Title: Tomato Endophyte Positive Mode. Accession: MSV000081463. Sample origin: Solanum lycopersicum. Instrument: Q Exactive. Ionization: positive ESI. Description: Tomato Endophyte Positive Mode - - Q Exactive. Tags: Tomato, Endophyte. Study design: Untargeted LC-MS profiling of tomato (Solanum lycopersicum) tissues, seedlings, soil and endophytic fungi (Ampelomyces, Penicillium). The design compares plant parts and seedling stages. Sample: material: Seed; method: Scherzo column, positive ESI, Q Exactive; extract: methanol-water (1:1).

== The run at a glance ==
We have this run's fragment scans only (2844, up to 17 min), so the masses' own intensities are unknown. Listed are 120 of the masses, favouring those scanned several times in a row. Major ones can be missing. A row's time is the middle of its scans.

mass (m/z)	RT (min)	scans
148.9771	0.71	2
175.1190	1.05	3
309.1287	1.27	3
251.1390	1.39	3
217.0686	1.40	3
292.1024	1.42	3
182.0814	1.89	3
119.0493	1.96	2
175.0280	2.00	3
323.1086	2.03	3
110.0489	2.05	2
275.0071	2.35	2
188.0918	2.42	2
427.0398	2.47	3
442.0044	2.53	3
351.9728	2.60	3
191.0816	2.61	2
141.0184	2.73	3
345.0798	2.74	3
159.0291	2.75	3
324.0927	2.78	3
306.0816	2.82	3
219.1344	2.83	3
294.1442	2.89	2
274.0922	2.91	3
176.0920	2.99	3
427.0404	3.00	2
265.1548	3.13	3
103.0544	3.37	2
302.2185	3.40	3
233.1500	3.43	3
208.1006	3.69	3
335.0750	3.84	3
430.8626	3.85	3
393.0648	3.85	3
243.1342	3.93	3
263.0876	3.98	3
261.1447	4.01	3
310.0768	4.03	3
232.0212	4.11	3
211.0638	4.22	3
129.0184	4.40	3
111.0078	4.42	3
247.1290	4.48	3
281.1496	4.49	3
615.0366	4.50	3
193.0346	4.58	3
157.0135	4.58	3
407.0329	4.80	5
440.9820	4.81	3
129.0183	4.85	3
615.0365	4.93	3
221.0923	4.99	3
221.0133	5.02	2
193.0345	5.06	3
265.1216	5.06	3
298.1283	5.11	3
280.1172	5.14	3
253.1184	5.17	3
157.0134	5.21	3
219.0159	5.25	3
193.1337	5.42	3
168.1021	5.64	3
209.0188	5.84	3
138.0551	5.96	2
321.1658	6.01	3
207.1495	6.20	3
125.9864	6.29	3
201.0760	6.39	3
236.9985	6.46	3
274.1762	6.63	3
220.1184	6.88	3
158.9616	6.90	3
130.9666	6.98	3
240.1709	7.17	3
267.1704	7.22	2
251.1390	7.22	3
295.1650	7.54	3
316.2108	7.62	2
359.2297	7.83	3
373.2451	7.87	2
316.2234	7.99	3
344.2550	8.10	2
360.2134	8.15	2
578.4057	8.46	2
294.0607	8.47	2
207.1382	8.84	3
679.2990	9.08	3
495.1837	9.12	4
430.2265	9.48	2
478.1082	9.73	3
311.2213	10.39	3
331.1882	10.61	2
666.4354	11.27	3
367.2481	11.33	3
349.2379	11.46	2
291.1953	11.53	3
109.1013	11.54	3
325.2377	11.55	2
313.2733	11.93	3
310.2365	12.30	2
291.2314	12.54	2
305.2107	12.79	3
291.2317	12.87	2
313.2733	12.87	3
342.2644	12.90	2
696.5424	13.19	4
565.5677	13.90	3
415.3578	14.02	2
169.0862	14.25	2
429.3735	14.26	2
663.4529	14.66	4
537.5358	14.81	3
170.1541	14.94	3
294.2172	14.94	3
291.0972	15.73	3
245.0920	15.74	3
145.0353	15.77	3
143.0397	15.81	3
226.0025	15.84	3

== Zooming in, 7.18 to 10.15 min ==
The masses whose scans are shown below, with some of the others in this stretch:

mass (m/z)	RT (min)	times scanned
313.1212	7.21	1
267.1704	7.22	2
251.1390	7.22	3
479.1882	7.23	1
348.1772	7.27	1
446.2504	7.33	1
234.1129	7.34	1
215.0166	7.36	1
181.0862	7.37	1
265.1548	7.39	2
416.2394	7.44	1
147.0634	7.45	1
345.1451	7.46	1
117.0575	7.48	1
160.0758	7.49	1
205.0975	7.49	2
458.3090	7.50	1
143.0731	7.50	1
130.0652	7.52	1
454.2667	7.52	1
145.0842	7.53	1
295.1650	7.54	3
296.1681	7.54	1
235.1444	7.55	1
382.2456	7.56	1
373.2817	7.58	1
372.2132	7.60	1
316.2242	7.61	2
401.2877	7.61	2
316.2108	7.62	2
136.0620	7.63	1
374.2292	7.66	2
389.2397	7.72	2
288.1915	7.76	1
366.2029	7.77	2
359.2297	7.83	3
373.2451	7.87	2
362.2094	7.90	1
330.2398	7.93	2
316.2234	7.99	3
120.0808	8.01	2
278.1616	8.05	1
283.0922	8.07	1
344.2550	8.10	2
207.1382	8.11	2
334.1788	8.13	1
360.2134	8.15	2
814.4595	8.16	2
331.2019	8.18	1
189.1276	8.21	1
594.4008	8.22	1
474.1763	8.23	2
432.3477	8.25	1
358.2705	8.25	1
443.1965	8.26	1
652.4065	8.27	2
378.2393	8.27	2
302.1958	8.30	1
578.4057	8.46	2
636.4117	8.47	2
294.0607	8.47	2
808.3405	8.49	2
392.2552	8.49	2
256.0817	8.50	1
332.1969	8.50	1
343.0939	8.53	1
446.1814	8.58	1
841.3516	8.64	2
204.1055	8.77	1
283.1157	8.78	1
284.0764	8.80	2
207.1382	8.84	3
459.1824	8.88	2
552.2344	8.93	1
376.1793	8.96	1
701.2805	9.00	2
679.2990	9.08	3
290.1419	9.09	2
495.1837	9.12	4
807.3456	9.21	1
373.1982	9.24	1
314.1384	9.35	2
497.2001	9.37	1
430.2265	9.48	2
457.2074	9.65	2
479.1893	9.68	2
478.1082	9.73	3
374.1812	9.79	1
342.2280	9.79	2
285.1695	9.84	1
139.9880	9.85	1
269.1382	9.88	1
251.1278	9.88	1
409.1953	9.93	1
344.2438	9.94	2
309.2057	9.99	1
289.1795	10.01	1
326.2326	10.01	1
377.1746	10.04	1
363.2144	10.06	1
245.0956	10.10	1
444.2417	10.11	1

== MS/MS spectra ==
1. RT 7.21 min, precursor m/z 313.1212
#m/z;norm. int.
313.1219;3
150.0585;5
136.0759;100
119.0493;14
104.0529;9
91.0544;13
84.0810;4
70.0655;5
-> Tentatively Tyr-Met, CSCCC(NC(=O)C(N)Cc1ccc(O)cc1)C(=O)O or a related isomer (C14H20N2O4S, [M+H]+). Class: Carboxylic acids and derivatives.
Peak formulas, by exact mass:
- 313.1219 C14H21N2O4S+ precursor
- 150.0585 C5H12NO2S+ (C9H9NO2 lost)
- 136.0759 C8H10NO+ (C6H11NO3S lost)
- 119.0493 C8H7O+ (C6H14N2O3S lost)
- 104.0529 C4H10NS+
- 91.0544 C7H7+
- 70.0655 C4H8N+

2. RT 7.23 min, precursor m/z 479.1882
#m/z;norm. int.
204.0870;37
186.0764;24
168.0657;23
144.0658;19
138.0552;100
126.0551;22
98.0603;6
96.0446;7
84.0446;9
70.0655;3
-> Likely (NAG)(NAM)-None, CC(=O)NC1C(OC2C(CO)OC(O)C(NC(C)=O)C2OC(C)C(=O)O)OC(CO)C(O)C1O or a close isomer (C19H32N2O13, [M+H-H2O]+). Class: Organooxygen compounds.
Ranked candidates:
- 35% (NAG)(NAM)-None, CC(=O)NC1C(OC2C(CO)OC(O)C(NC(C)=O)C2OC(C)C(=O)O)OC(CO)C(O)C1O as [M+H-H2O]+
- 7% (NAG)(anNAM)-None, CC(=O)NC1C(OC2C3COC(O3)C(NC(C)=O)C2OC(C)C(=O)O)OC(CO)C(O)C1O as [M+H]+
- 7% beta-MurNAc-(1->4)-GlcpNAc, CC(=O)NC1C(O)OC(CO)C(OC2OC(CO)C(O)C(OC(C)C(=O)O)C2NC(C)=O)C1O as [M+H-H2O]+
- 3% CC(=O)NC1C(OC(=O)C(C)OC2C(O)C(CO)OC(O)C2NC(C)=O)OC(CO)C(O)C1O as [M+H-H2O]+
- 48% something else
Peak formulas, by exact mass:
- 204.0870 C8H14NO5+
- 186.0764 C8H12NO4+
- 168.0657 C8H10NO3+
- 144.0658 C6H10NO3+
- 138.0552 C7H8NO2+
- 126.0551 C6H8NO2+
- 98.0603 C5H8NO+
- 96.0446 C5H6NO+
- 84.0446 C4H6NO+

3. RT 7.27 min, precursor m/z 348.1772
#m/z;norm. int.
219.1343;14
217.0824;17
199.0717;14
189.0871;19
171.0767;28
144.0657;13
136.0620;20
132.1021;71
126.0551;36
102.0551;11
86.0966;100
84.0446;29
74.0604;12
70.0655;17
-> Tentatively Ser-Glu-Ile, CCC(C)C(NC(=O)C(CCC(=O)O)NC(=O)C(N)CO)C(=O)O or a related isomer (C14H25N3O7, [M+H]+).
Ranked candidates for C14H25N3O7 [M+H]+:
- 8% Ser-Glu-Ile, CCC(C)C(NC(=O)C(CCC(=O)O)NC(=O)C(N)CO)C(=O)O
- 8% Ser-Glu-Leu, CC(C)CC(NC(=O)C(CCC(=O)O)NC(=O)C(N)CO)C(=O)O
- 84% something else
Peak formulas, by exact mass:
- 219.1343 C9H19N2O4+ (C5H7NO3 lost)
- 217.0824 C8H13N2O5+ (C6H13NO2 lost)
- 199.0717 C8H11N2O4+ (C6H15NO3 lost)
- 189.0871 C7H13N2O4+ (C7H13NO3 lost)
- 171.0767 C7H11N2O3+ (C7H15NO4 lost)
- 144.0657 C6H10NO3+
- 132.1021 C6H14NO2+
- 126.0551 C6H8NO2+
- 102.0551 C4H8NO2+
- 86.0966 C5H12N+
- 84.0446 C4H6NO+
- 74.0604 C3H8NO+
- 70.0655 C4H8N+

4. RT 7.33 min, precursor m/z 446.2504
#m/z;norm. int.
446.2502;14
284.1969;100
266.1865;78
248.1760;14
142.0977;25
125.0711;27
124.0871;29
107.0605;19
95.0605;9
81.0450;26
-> C20H36N3O8+; most likely C20H35N3O8 as [M+H]+. No structure assigned.
Peak formulas, by exact mass:
- 446.2502 C20H36N3O8+ precursor
- 284.1969 C14H26N3O3+ (C6H10O5 lost)
- 266.1865 C14H24N3O2+ (C6H12O6 lost)
- 248.1760 C14H22N3O+ (C6H14O7 lost)
- 142.0977 C6H12N3O+
- 125.0711 C6H9N2O+
- 124.0871 C6H10N3+
- 107.0605 C6H7N2+
- 95.0605 C5H7N2+
- 81.0450 C4H5N2+

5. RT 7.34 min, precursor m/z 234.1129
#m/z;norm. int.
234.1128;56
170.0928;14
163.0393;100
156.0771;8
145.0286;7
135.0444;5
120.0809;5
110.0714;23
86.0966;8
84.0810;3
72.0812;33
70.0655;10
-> [M+H]+ of C13H15NO3; best candidate, uncertain: 3-(3,4-dihydroxyphenyl)-1-pyrrolidin-1-ylprop-2-en-1-one, O=C(C=Cc1ccc(O)c(O)c1)N1CCCC1. Class: Cinnamic acids and derivatives.
Ranked candidates for C13H15NO3 [M+H]+:
- 58% 3-(3,4-dihydroxyphenyl)-1-pyrrolidin-1-ylprop-2-en-1-one, O=C(C=Cc1ccc(O)c(O)c1)N1CCCC1
- 42% something else
Peak formulas, by exact mass:
- 234.1128 C13H16NO3+ precursor
- 163.0393 C9H7O3+ (C4H9N lost)
- 145.0286 C9H5O2+ (C4H11NO lost)
- 135.0444 C8H7O2+ (C5H9NO lost)
- 120.0809 C8H10N+ (C5H6O3 lost)
- 86.0966 C5H12N+ (C8H4O3 lost)
- 72.0812 C4H10N+ (C9H6O3 lost)
- 70.0655 C4H8N+ (C9H8O3 lost)

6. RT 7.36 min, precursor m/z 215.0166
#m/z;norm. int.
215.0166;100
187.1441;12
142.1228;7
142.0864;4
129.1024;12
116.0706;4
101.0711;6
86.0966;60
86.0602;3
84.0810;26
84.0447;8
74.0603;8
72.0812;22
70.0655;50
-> Unknown.

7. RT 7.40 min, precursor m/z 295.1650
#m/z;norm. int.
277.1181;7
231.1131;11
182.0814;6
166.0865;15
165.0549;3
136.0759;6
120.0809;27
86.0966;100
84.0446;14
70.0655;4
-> Tentatively H-Leu-Tyr-OH, CC(C)CC(N)C(=O)NC(Cc1ccc(O)cc1)C(=O)O or a related isomer (C15H22N2O4, [M+H]+). Class: Carboxylic acids and derivatives.
Peak formulas, by exact mass:
- 231.1131 C13H15N2O2+
- 182.0814 C9H12NO3+ (C6H11NO lost)
- 166.0865 C9H12NO2+ (C6H11NO2 lost)
- 136.0759 C8H10NO+ (C7H13NO3 lost)
- 120.0809 C8H10N+ (C7H13NO4 lost)
- 86.0966 C5H12N+
- 84.0446 C4H6NO+
- 70.0655 C4H8N+

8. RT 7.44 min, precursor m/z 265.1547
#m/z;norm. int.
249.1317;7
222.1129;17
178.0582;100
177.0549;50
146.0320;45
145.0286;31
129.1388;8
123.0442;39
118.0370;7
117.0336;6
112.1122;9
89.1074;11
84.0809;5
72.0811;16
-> [M+H]+ of C14H20N2O3; best candidate, uncertain: Feruloylputrescine, COc1cc(C=CC(=O)NCCCCN)ccc1O. Class: Cinnamic acids and derivatives.
Ranked candidates for C14H20N2O3 [M+H]+:
- 61% Feruloylputrescine, COc1cc(C=CC(=O)NCCCCN)ccc1O
- 4% COc1ccc(C=CC(=O)NCCCCN)cc1O
- 35% something else
Peak formulas, by exact mass:
- 222.1129 C12H16NO3+ (C2H5N lost)
- 177.0549 C10H9O3+ (C4H12N2 lost)
- 145.0286 C9H5O2+
- 129.1388 C7H17N2+ (C7H4O3 lost)
- 123.0442 C7H7O2+ (C7H14N2O lost)
- 117.0336 C8H5O+ (C6H16N2O2 lost)
- 112.1122 C7H14N+ (C7H7NO3 lost)
- 89.1074 C4H13N2+ (C10H8O3 lost)
- 84.0809 C5H10N+ (C9H11NO3 lost)
- 72.0811 C4H10N+ (C10H11NO3 lost)

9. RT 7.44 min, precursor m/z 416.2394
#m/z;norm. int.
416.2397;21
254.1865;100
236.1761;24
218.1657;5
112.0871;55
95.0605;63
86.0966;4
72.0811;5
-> C19H34N3O7+; most likely C19H33N3O7 as [M+H]+. No structure assigned.
Peak formulas, by exact mass:
- 416.2397 C19H34N3O7+ precursor
- 254.1865 C13H24N3O2+ (C6H10O5 lost)
- 236.1761 C13H22N3O+ (C6H12O6 lost)
- 218.1657 C13H20N3+ (C6H14O7 lost)
- 112.0871 C5H10N3+
- 95.0605 C5H7N2+
- 86.0966 C5H12N+
- 72.0811 C4H10N+

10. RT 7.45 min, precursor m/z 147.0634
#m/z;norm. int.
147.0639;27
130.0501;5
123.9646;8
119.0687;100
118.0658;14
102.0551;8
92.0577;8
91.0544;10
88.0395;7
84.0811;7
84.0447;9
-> Ion formula C9H8NO+; adduct and structure open. The selected precursor is its M+1 isotope peak.

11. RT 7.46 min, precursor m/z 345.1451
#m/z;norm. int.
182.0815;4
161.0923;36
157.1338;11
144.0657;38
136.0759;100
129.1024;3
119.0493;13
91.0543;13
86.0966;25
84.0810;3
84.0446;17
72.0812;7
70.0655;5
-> Likely Tyr-Tyr, NC(Cc1ccc(O)cc1)C(=O)NC(Cc1ccc(O)cc1)C(=O)O or a close isomer (C18H20N2O5, [M+H]+). Class: Carboxylic acids and derivatives.
Peak formulas, by exact mass:
- 182.0815 C9H12NO3+ (C9H9NO2 lost)
- 161.0923 C6H13N2O3+ (C12H8O2 lost)
- 144.0657 C6H10NO3+
- 136.0759 C8H10NO+
- 119.0493 C8H7O+
- 91.0543 C7H7+
- 86.0966 C5H12N+
- 84.0446 C4H6NO+
- 72.0812 C4H10N+
- 70.0655 C4H8N+

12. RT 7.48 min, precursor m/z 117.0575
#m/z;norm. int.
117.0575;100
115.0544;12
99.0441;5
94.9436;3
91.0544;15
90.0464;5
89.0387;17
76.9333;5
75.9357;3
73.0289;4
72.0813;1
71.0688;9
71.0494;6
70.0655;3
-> Neutral losses: HCN to 90.0464. Low-mass fragments fit 89.0387 C7H5+.

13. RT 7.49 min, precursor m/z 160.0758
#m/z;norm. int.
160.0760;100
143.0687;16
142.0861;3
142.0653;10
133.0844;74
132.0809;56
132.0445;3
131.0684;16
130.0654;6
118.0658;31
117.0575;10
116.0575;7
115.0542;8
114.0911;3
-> C10H10NO+; most likely C10H9NO as [M+H]+. No structure assigned.
Peak formulas, by exact mass:
- 160.0760 C10H10NO+ precursor
- 142.0653 C10H8N+ (H2O lost)
- 132.0809 C9H10N+ (CO lost)
- 130.0654 C9H8N+ (CH2O lost)
- 118.0658 C8H8N+ (C2H2O lost)
- 117.0575 C8H7N+•
- 115.0542 C9H7+ (CH3NO lost)

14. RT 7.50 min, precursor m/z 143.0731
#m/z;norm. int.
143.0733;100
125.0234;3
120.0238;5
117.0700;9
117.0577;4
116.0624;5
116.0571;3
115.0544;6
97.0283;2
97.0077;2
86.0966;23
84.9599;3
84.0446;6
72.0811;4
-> Neutral losses: HCN to 116.0624. Low-mass fragments fit 115.0544 C9H7+.

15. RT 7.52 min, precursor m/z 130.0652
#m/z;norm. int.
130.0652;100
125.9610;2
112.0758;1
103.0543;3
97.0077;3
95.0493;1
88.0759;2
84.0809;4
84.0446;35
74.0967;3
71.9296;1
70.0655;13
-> Ion formula C9H8N+; adduct and structure open. This scan alone may not settle the call.

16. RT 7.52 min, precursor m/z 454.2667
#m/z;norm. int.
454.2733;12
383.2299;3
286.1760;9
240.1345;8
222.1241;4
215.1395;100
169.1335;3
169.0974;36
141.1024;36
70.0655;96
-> Likely CC(N)C(=O)N1CCCC1C(=O)NC(C)C(=O)N1CCCC1C(=O)NC(C(=O)O)C(C)C or a close isomer (C21H35N5O6, [M+H]+). Class: Polypeptides.
Peak formulas, by exact mass:
- 286.1760 C13H24N3O4+ (C8H12N2O2 lost)
- 240.1345 C11H18N3O3+
- 222.1241 C11H16N3O2+
- 215.1395 C10H19N2O3+
- 169.0974 C8H13N2O2+
- 141.1024 C7H13N2O+
- 70.0655 C4H8N+

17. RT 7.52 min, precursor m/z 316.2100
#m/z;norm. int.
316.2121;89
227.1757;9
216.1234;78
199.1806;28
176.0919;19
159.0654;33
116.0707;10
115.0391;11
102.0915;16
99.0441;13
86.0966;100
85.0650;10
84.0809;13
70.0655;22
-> Low-mass fragments fit 116.0707 C5H10NO2+, 115.0391 C5H7O3+, 102.0915 C5H12NO+, 99.0441 C5H7O2+, 86.0966 C5H12N+, 85.0650 C5H9O+, 84.0809 C5H10N+, 70.0655 C4H8N+. Often a marker: 86.0966 (leucine or isoleucine immonium), 70.0655 (proline immonium); isomers are possible.

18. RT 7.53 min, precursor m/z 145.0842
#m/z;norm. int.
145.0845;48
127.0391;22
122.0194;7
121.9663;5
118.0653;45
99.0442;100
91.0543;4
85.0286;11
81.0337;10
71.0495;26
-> Ion formula probably C10H10N+. The selected precursor is its M+1 isotope peak.

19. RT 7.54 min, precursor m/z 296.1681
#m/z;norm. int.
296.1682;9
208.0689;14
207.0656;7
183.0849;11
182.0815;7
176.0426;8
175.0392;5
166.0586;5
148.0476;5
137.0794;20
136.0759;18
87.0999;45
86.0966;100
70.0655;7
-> Ion formula probably C15H23N2O4+. The selected precursor is its M+1 isotope peak.

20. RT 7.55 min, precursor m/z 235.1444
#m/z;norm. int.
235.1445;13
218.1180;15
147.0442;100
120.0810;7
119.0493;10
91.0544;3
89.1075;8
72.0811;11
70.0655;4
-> Likely Coumaroyl putrescin, NCCCCNC(=O)C=Cc1ccc(O)cc1 or a close isomer (C13H18N2O2, [M+H]+). Class: Cinnamic acids and derivatives.
Ranked candidates for C13H18N2O2 [M+H]+:
- 45% Coumaroyl putrescin, NCCCCNC(=O)C=Cc1ccc(O)cc1
- 55% something else
Peak formulas, by exact mass:
- 235.1445 C13H19N2O2+ precursor
- 218.1180 C13H16NO2+ (NH3 lost)
- 147.0442 C9H7O2+ (C4H12N2 lost)
- 120.0810 C8H10N+ (C5H9NO2 lost)
- 119.0493 C8H7O+ (C5H12N2O lost)
- 89.1075 C4H13N2+ (C9H6O2 lost)
- 72.0811 C4H10N+ (C9H9NO2 lost)

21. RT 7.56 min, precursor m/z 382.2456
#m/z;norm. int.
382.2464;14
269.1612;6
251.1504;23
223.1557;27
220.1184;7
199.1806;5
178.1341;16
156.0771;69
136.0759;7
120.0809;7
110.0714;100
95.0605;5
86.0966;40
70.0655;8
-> Tentatively CCC(C)C(NC(=O)C(N)CC(C)C)C(=O)NC(Cc1cnc[nH]1)C(=O)O or a related isomer (C18H31N5O4, [M+H]+). Class: Polypeptides.
Peak formulas, by exact mass:
- 382.2464 C18H32N5O4+ precursor
- 269.1612 C12H21N4O3+ (C6H11NO lost)
- 251.1504 C12H19N4O2+ (C6H13NO2 lost)
- 223.1557 C11H19N4O+ (C7H13NO3 lost)
- 199.1806 C11H23N2O+ (C7H9N3O3 lost)
- 178.1341 C10H16N3+
- 156.0771 C6H10N3O2+
- 136.0759 C8H10NO+
- 120.0809 C8H10N+
- 110.0714 C5H8N3+
- 95.0605 C5H7N2+
- 86.0966 C5H12N+
- 70.0655 C4H8N+

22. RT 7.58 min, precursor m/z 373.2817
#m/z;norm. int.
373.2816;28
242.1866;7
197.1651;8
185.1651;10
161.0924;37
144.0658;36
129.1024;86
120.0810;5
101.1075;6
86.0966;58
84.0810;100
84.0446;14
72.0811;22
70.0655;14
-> Tentatively Leu-Lys-Leu, CC(C)CC(N)C(=O)NC(CCCCN)C(=O)NC(CC(C)C)C(=O)O or a related isomer (C18H36N4O4, [M+H]+).
Peak formulas, by exact mass:
- 373.2816 C18H37N4O4+ precursor
- 242.1866 C12H24N3O2+ (C6H13NO2 lost)
- 197.1651 C11H21N2O+ (C7H16N2O3 lost)
- 185.1651 C10H21N2O+ (C8H16N2O3 lost)
- 161.0924 C6H13N2O3+
- 144.0658 C6H10NO3+
- 129.1024 C6H13N2O+
- 120.0810 C8H10N+
- 101.1075 C5H13N2+
- 86.0966 C5H12N+
- 84.0810 C5H10N+
- 84.0446 C4H6NO+
- 72.0811 C4H10N+
- 70.0655 C4H8N+

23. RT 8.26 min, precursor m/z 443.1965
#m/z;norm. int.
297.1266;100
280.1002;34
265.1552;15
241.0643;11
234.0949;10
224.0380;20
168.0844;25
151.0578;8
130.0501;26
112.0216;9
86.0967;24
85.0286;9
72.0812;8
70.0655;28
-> Candidate ion formulas, none certain: C19H31N4O6S+ 0.25. Low-mass fragments fit 130.0501 C5H8NO3+, 86.0967 C5H12N+, 85.0286 C4H5O2+, 72.0812 C4H10N+, 70.0655 C4H8N+. Often a marker: 86.0967 (leucine or isoleucine immonium), 70.0655 (proline immonium); isomers are possible.

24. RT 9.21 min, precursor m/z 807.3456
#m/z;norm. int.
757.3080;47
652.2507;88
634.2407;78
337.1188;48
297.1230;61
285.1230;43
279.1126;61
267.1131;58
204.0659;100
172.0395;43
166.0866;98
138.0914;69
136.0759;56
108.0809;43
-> Tentatively C=CC1=C(C)C(Cc2[nH]c(C3c4[nH]c(Cc5[nH]c(C=O)c(C)c5CCOC5OC(CO)C(O)C(O)C5O)c(C)c4C(=O)C3C(=O)OC)c(CCC(=O)O)c2C)NC1=O or a related isomer (C41H50N4O13, [M+H]+). Class: Tetrapyrroles and derivatives.
Ranked candidates for C41H50N4O13 [M+H]+:
- 24% C=CC1=C(C)C(Cc2[nH]c(C3c4[nH]c(Cc5[nH]c(C=O)c(C)c5CCOC5OC(CO)C(O)C(O)C5O)c(C)c4C(=O)C3C(=O)OC)c(CCC(=O)O)c2C)NC1=O
- 76% something else
Peak formulas, by exact mass:
- 757.3080 C40H45N4O11+
- 652.2507 C33H38N3O11+ (C8H13NO2 lost)
- 634.2407 C33H36N3O10+ (C8H15NO3 lost)
- 337.1188 C19H17N2O4+
- 297.1230 C17H17N2O3+
- 285.1230 C16H17N2O3+
- 279.1126 C17H15N2O2+
- 267.1131 C16H15N2O2+
- 204.0659 C11H10NO3+
- 172.0395 C10H6NO2+
- 166.0866 C9H12NO2+
- 138.0914 C8H12NO+
- 136.0759 C8H10NO+
- 108.0809 C7H10N+

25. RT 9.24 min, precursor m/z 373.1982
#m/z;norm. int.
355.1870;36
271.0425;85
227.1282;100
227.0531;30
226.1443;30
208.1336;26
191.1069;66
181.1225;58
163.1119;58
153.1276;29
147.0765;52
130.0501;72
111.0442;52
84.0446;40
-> C17H29N2O7+; most likely C17H28N2O7 as [M+H]+. No structure assigned. Class: Carboxylic acids and derivatives.
Ranked candidates for C17H28N2O7 [M+H]+:
- 7% NC(=O)CCC(NC(=O)CCC(=O)CCCCCCCC(=O)O)C(=O)O (in silico)
- 4% NC(=O)CCC(NC(=O)CCCCCCCC(=O)CCC(=O)O)C(=O)O (in silico)
- 89% something else
Peak formulas, by exact mass:
- 355.1870 C17H27N2O6+ (H2O lost)
- 227.1282 C12H19O4+ (C5H10N2O3 lost)
- 226.1443 C12H20NO3+ (C5H9NO4 lost)
- 208.1336 C12H18NO2+ (C5H11NO5 lost)
- 191.1069 C12H15O2+ (C5H14N2O5 lost)
- 181.1225 C11H17O2+ (C6H12N2O5 lost)
- 163.1119 C11H15O+
- 153.1276 C10H17O+
- 147.0765 C5H11N2O3+
- 130.0501 C5H8NO3+
- 111.0442 C6H7O2+
- 84.0446 C4H6NO+

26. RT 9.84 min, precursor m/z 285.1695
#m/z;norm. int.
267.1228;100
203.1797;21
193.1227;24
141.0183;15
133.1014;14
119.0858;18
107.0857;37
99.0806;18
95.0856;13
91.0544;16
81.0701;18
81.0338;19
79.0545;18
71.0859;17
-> Ion formula C15H25O5+; adduct and structure open. Possibly formed in the source.
Peak formulas, by exact mass:
- 193.1227 C12H17O2+ (C3H8O3 lost)
- 141.0183 C6H5O4+ (C9H20O lost)
- 133.1014 C10H13+ (C5H12O5 lost)
- 119.0858 C9H11+ (C6H14O5 lost)
- 107.0857 C8H11+ (C7H14O5 lost)
- 99.0806 C6H11O+ (C9H14O4 lost)
- 95.0856 C7H11+ (C8H14O5 lost)
- 91.0544 C7H7+ (C8H18O5 lost)
- 81.0701 C6H9+
- 81.0338 C5H5O+
- 79.0545 C6H7+
- 71.0859 C5H11+

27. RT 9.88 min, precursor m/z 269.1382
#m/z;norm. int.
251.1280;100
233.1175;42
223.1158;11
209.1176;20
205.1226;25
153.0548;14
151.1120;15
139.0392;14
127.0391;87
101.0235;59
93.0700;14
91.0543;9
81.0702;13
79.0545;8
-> Ion formula C14H21O5+; adduct and structure open.
Peak formulas, by exact mass:
- 251.1280 C14H19O4+ (H2O lost)
- 233.1175 C14H17O3+ (2 H2O lost)
- 209.1176 C12H17O3+ (C2H4O2 lost)
- 205.1226 C13H17O2+ (CH2O2 + H2O lost)
- 153.0548 C8H9O3+ (C6H12O2 lost)
- 151.1120 C10H15O+ (C4H6O4 lost)
- 139.0392 C7H7O3+ (C7H14O2 lost)
- 127.0391 C6H7O3+ (C8H14O2 lost)
- 101.0235 C4H5O3+ (C10H16O2 lost)
- 93.0700 C7H9+ (C7H12O5 lost)
- 91.0543 C7H7+ (C7H14O5 lost)
- 81.0702 C6H9+ (C8H12O5 lost)
- 79.0545 C6H7+ (C8H14O5 lost)

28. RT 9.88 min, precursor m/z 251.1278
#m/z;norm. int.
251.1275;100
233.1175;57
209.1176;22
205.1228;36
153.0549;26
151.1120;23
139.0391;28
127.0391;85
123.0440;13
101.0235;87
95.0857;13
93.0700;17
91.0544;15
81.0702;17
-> Ion formula C14H19O4+; adduct and structure open.
Peak formulas, by exact mass:
- 251.1275 C14H19O4+ precursor
- 233.1175 C14H17O3+ (H2O lost)
- 209.1176 C12H17O3+ (C2H2O lost)
- 205.1228 C13H17O2+ (CH2O2 lost)
- 153.0549 C8H9O3+ (C6H10O lost)
- 151.1120 C10H15O+ (C4H4O3 lost)
- 139.0391 C7H7O3+ (C7H12O lost)
- 127.0391 C6H7O3+ (C8H12O lost)
- 123.0440 C7H7O2+ (C7H12O2 lost)
- 101.0235 C4H5O3+ (C10H14O lost)
- 95.0857 C7H11+ (C7H8O4 lost)
- 93.0700 C7H9+ (C7H10O4 lost)
- 91.0544 C7H7+ (C7H12O4 lost)
- 81.0702 C6H9+ (C8H10O4 lost)

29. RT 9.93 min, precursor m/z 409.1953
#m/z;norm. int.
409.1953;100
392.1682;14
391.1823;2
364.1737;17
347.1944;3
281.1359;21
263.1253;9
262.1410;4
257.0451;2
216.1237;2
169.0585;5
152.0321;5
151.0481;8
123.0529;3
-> C18H30N2NaO7+; most likely C18H30N2O7 as [M+Na]+. No structure assigned. Class: Carboxylic acids and derivatives.
Peak formulas, by exact mass:
- 409.1953 C18H30N2NaO7+ precursor
- 392.1682 C18H27NNaO7+ (NH3 lost)
- 364.1737 C17H27NNaO6+ (CH3NO lost)
- 347.1944 C17H28N2NaO4+ (CH2O3 lost)
- 262.1410 C13H21NNaO3+ (C5H9NO4 lost)
- 216.1237 C10H18NO4+ (C8H12NNaO3 lost)
- 169.0585 C5H10N2NaO3+
- 152.0321 C5H7NNaO3+
- 151.0481 C5H8N2NaO2+
- 123.0529 C4H8N2NaO+

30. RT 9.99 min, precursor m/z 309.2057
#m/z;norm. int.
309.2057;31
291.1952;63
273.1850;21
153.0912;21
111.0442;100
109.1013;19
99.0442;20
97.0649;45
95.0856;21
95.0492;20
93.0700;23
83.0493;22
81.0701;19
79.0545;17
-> A weak lead: FA 18:4;O2, C18H28O4, [M+H]+.
Peak formulas, by exact mass:
- 309.2057 C18H29O4+ precursor
- 291.1952 C18H27O3+ (H2O lost)
- 273.1850 C18H25O2+ (2 H2O lost)
- 153.0912 C9H13O2+ (C9H16O2 lost)
- 111.0442 C6H7O2+ (C12H22O2 lost)
- 109.1013 C8H13+
- 99.0442 C5H7O2+
- 97.0649 C6H9O+
- 95.0856 C7H11+
- 95.0492 C6H7O+
- 93.0700 C7H9+
- 83.0493 C5H7O+
- 81.0701 C6H9+
- 79.0545 C6H7+

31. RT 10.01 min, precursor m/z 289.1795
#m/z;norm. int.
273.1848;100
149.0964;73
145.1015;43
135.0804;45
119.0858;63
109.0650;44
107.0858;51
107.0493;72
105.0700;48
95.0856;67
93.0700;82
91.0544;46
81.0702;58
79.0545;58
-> Ion formula C18H25O3+; adduct and structure open.
Peak formulas, by exact mass:
- 149.0964 C10H13O+ (C8H12O2 lost)
- 145.1015 C11H13+ (C7H12O3 lost)
- 135.0804 C9H11O+ (C9H14O2 lost)
- 119.0858 C9H11+ (C9H14O3 lost)
- 109.0650 C7H9O+ (C11H16O2 lost)
- 107.0858 C8H11+ (C10H14O3 lost)
- 107.0493 C7H7O+ (C11H18O2 lost)
- 105.0700 C8H9+ (C10H16O3 lost)
- 95.0856 C7H11+ (C11H14O3 lost)
- 93.0700 C7H9+ (C11H16O3 lost)
- 91.0544 C7H7+ (C11H18O3 lost)
- 81.0702 C6H9+
- 79.0545 C6H7+

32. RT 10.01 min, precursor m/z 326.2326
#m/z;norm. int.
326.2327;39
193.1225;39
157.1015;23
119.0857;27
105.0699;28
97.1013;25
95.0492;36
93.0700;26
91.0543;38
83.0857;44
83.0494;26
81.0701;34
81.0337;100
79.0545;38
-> Appears at about the same time as scan 30, and the two masses fit one molecule, C18H28O4, as [M+H]+ there and [M+NH4]+ here. That would make the ion C18H32NO4+.
Peak formulas, by exact mass:
- 326.2327 C18H32NO4+ precursor
- 193.1225 C12H17O2+ (C6H15NO2 lost)
- 157.1015 C12H13+
- 119.0857 C9H11+
- 105.0699 C8H9+
- 97.1013 C7H13+
- 95.0492 C6H7O+
- 93.0700 C7H9+
- 91.0543 C7H7+
- 83.0857 C6H11+
- 83.0494 C5H7O+
- 81.0701 C6H9+
- 81.0337 C5H5O+
- 79.0545 C6H7+

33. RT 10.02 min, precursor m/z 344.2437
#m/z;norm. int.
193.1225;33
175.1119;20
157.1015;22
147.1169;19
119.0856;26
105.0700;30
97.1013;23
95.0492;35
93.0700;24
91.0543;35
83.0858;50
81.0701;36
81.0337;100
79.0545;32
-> Ion formula probably C18H34NO5+. Another ion of the same compound would help confirm this.
Peak formulas, by exact mass:
- 175.1119 C12H15O+
- 157.1015 C12H13+
- 147.1169 C11H15+
- 119.0856 C9H11+
- 105.0700 C8H9+
- 97.1013 C7H13+
- 95.0492 C6H7O+
- 93.0700 C7H9+
- 91.0543 C7H7+
- 83.0858 C6H11+
- 81.0701 C6H9+
- 81.0337 C5H5O+
- 79.0545 C6H7+

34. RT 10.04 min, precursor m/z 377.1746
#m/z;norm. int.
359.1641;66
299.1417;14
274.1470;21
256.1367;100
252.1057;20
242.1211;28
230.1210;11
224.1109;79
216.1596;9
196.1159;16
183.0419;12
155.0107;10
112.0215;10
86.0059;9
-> C16H29N2O6S+; most likely C16H28N2O6S as [M+H]+. No structure assigned. Class: Carboxylic acids and derivatives.
Ranked candidates for C16H28N2O6S [M+H]+:
- 11% COC(=O)CCCCCCCC(O)C1NC(C(=O)NCC(=O)O)CS1 (in silico)
- 89% something else
Peak formulas, by exact mass:
- 359.1641 C16H27N2O5S+ (H2O lost)
- 299.1417 C14H23N2O3S+ (C2H6O3 lost)
- 274.1470 C13H24NO3S+ (C3H5NO3 lost)
- 256.1367 C13H22NO2S+ (C3H7NO4 lost)
- 252.1057 C13H18NO2S+
- 242.1211 C12H20NO2S+ (C4H9NO4 lost)
- 230.1210 C11H20NO2S+ (C5H9NO4 lost)
- 224.1109 C12H18NOS+ (C4H11NO5 lost)
- 216.1596 C11H22NO3+ (C5H7NO3S lost)
- 196.1159 C11H18NS+ (C5H11NO6 lost)
- 112.0215 C5H6NS+
- 86.0059 C3H4NS+

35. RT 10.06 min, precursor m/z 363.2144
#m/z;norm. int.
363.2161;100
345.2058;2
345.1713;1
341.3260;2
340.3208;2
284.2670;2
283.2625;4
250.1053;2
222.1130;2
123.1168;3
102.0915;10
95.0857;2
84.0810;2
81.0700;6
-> Low-mass fragments fit 123.1168 C9H15+, 102.0915 C5H12NO+, 95.0857 C7H11+, 84.0810 C5H10N+, 81.0700 C6H9+. Often a marker: 84.0810 (lysine or pipecolate immonium); isomers are possible.

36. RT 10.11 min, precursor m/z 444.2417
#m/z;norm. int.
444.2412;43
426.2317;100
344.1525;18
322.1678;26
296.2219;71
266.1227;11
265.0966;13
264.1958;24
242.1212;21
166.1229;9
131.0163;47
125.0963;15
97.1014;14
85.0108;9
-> C22H38NO6S+; most likely C22H37NO6S as [M+H]+. No structure assigned.
Peak formulas, by exact mass:
- 444.2412 C22H38NO6S+ precursor
- 426.2317 C22H36NO5S+ (H2O lost)
- 344.1525 C16H26NO5S+ (C6H12O lost)
- 322.1678 C14H28NO5S+ (C8H10O lost)
- 296.2219 C17H30NO3+ (C5H8O3S lost)
- 264.1958 C16H26NO2+ (C6H12O4S lost)
- 242.1212 C12H20NO2S+
- 166.1229 C10H16NO+
- 131.0163 C5H7O2S+
- 125.0963 C8H13O+
- 97.1014 C7H13+
- 85.0108 C4H5S+

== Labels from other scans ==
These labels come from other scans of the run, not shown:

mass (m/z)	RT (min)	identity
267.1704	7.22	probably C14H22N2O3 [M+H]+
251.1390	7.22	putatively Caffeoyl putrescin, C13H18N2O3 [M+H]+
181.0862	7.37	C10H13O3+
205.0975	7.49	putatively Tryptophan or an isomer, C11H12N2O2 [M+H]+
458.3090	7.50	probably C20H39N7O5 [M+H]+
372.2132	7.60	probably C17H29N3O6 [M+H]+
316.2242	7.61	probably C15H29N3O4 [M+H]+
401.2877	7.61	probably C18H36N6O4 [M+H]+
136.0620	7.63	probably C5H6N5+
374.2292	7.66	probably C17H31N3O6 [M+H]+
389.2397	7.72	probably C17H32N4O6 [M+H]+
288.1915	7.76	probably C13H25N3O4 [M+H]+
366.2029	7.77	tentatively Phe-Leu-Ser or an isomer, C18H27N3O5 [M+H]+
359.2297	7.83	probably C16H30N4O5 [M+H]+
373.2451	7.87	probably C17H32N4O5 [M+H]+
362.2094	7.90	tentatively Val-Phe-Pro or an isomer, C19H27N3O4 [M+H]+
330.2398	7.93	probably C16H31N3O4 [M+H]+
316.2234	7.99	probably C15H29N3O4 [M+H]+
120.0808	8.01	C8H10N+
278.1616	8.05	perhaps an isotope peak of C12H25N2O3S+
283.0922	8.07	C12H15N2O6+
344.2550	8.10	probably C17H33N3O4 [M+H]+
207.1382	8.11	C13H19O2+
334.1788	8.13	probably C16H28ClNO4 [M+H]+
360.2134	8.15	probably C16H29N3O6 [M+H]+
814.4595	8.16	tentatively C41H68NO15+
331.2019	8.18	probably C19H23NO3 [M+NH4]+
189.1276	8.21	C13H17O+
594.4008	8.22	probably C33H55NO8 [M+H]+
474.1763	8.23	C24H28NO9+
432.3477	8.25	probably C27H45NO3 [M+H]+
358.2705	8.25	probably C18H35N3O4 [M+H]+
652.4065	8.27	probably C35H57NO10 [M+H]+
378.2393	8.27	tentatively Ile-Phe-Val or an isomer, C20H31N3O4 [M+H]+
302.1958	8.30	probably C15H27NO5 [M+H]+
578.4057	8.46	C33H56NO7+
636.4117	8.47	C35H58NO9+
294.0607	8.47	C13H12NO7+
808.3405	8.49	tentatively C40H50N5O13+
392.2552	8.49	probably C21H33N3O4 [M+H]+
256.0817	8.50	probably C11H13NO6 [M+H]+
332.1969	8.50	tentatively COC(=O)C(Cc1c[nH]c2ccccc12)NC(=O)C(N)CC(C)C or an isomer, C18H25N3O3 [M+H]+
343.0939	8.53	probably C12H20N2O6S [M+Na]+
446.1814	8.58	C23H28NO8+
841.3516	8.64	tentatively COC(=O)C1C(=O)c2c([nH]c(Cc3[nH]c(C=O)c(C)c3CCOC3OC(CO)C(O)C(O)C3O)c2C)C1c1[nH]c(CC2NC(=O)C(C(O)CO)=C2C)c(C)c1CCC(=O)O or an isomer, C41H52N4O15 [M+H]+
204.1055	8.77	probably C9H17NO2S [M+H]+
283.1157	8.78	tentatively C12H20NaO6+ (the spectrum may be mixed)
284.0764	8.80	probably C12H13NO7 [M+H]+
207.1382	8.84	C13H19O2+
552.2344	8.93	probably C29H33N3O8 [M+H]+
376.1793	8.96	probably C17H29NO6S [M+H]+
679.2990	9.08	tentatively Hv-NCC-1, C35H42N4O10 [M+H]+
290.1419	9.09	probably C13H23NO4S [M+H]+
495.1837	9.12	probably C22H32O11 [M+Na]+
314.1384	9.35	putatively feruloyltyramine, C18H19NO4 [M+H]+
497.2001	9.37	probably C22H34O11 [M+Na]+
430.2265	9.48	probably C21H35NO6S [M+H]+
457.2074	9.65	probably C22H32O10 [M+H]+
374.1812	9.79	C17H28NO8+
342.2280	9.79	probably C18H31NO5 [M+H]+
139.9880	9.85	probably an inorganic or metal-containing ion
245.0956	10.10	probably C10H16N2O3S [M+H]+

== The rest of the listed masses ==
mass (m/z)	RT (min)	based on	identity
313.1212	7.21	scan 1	tentatively Tyr-Met or an isomer, C14H20N2O4S [M+H]+
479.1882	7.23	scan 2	likely (NAG)(NAM)-None or an isomer, C19H32N2O13 [M+H-H2O]+
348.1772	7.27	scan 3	tentatively Ser-Glu-Ile or an isomer, C14H25N3O7 [M+H]+
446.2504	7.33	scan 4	probably C20H35N3O8 [M+H]+
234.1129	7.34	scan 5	tentatively 3-(3,4-dihydroxyphenyl)-1-pyrrolidin-1-ylprop-2-en-1-one, C13H15NO3 [M+H]+
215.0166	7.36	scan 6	unassigned
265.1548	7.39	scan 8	tentatively Feruloylputrescine, C14H20N2O3 [M+H]+
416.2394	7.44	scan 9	probably C19H33N3O7 [M+H]+
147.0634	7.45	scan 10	perhaps an isotope peak of C9H8NO+
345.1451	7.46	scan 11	likely Tyr-Tyr or an isomer, C18H20N2O5 [M+H]+
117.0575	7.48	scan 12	unassigned
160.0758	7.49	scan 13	probably C10H9NO [M+H]+
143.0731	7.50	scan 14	unassigned
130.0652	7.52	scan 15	probably C9H8N+
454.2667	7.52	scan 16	likely CC(N)C(=O)N1CCCC1C(=O)NC(C)C(=O)N1CCCC1C(=O)NC(C(=O)O)C(C)C or an isomer, C21H35N5O6 [M+H]+
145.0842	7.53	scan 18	perhaps an isotope peak of C10H10N+
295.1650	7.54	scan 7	tentatively H-Leu-Tyr-OH or an isomer, C15H22N2O4 [M+H]+
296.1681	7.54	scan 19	perhaps an isotope peak of C15H23N2O4+
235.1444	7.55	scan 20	likely Coumaroyl putrescin or an isomer, C13H18N2O2 [M+H]+
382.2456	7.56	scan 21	tentatively CCC(C)C(NC(=O)C(N)CC(C)C)C(=O)NC(Cc1cnc[nH]1)C(=O)O or an isomer, C18H31N5O4 [M+H]+
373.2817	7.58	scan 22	tentatively Leu-Lys-Leu or an isomer, C18H36N4O4 [M+H]+
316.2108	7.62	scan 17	unassigned
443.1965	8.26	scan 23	unassigned
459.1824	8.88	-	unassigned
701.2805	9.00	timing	probably [M+Na]+ of the molecule that gives 679.2990 (tentatively Hv-NCC-1)
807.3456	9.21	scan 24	tentatively C=CC1=C(C)C(Cc2[nH]c(C3c4[nH]c(Cc5[nH]c(C=O)c(C)c5CCOC5OC(CO)C(O)C(O)C5O)c(C)c4C(=O)C3C(=O)OC)c(CCC(=O)O)c2C)NC1=O or an isomer, C41H50N4O13 [M+H]+
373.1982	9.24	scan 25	probably C17H28N2O7 [M+H]+
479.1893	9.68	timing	probably [M+Na]+ of the molecule that gives 457.2074 (C22H32O10)
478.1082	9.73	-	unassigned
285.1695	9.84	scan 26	probably C15H25O5+
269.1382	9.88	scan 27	C14H21O5+
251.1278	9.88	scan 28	C14H19O4+
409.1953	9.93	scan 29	probably C18H30N2O7 [M+Na]+
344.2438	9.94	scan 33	tentatively C18H34NO5+
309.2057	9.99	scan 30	tentatively FA 18:4;O2, C18H28O4 [M+H]+
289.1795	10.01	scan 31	C18H25O3+
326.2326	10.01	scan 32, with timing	probably [M+NH4]+ of the molecule that gives 309.2057 (tentatively FA 18:4;O2)
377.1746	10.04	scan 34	probably C16H28N2O6S [M+H]+
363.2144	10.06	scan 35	unassigned
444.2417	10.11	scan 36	probably C22H37NO6S [M+H]+

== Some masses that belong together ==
- At 9.08 min, 2 masses probably come from one molecule, tentatively Hv-NCC-1 (C35H42N4O10): 679.2990 [M+H]+ and 701.2805 [M+Na]+.
- At 9.65 min, 2 masses probably come from one molecule, C22H32O10: 457.2074 [M+H]+ and 479.1893 [M+Na]+.
- At 9.99 min, 2 masses probably come from one molecule, tentatively FA 18:4;O2 (C18H28O4): 309.2057 [M+H]+ and 326.2326 [M+NH4]+.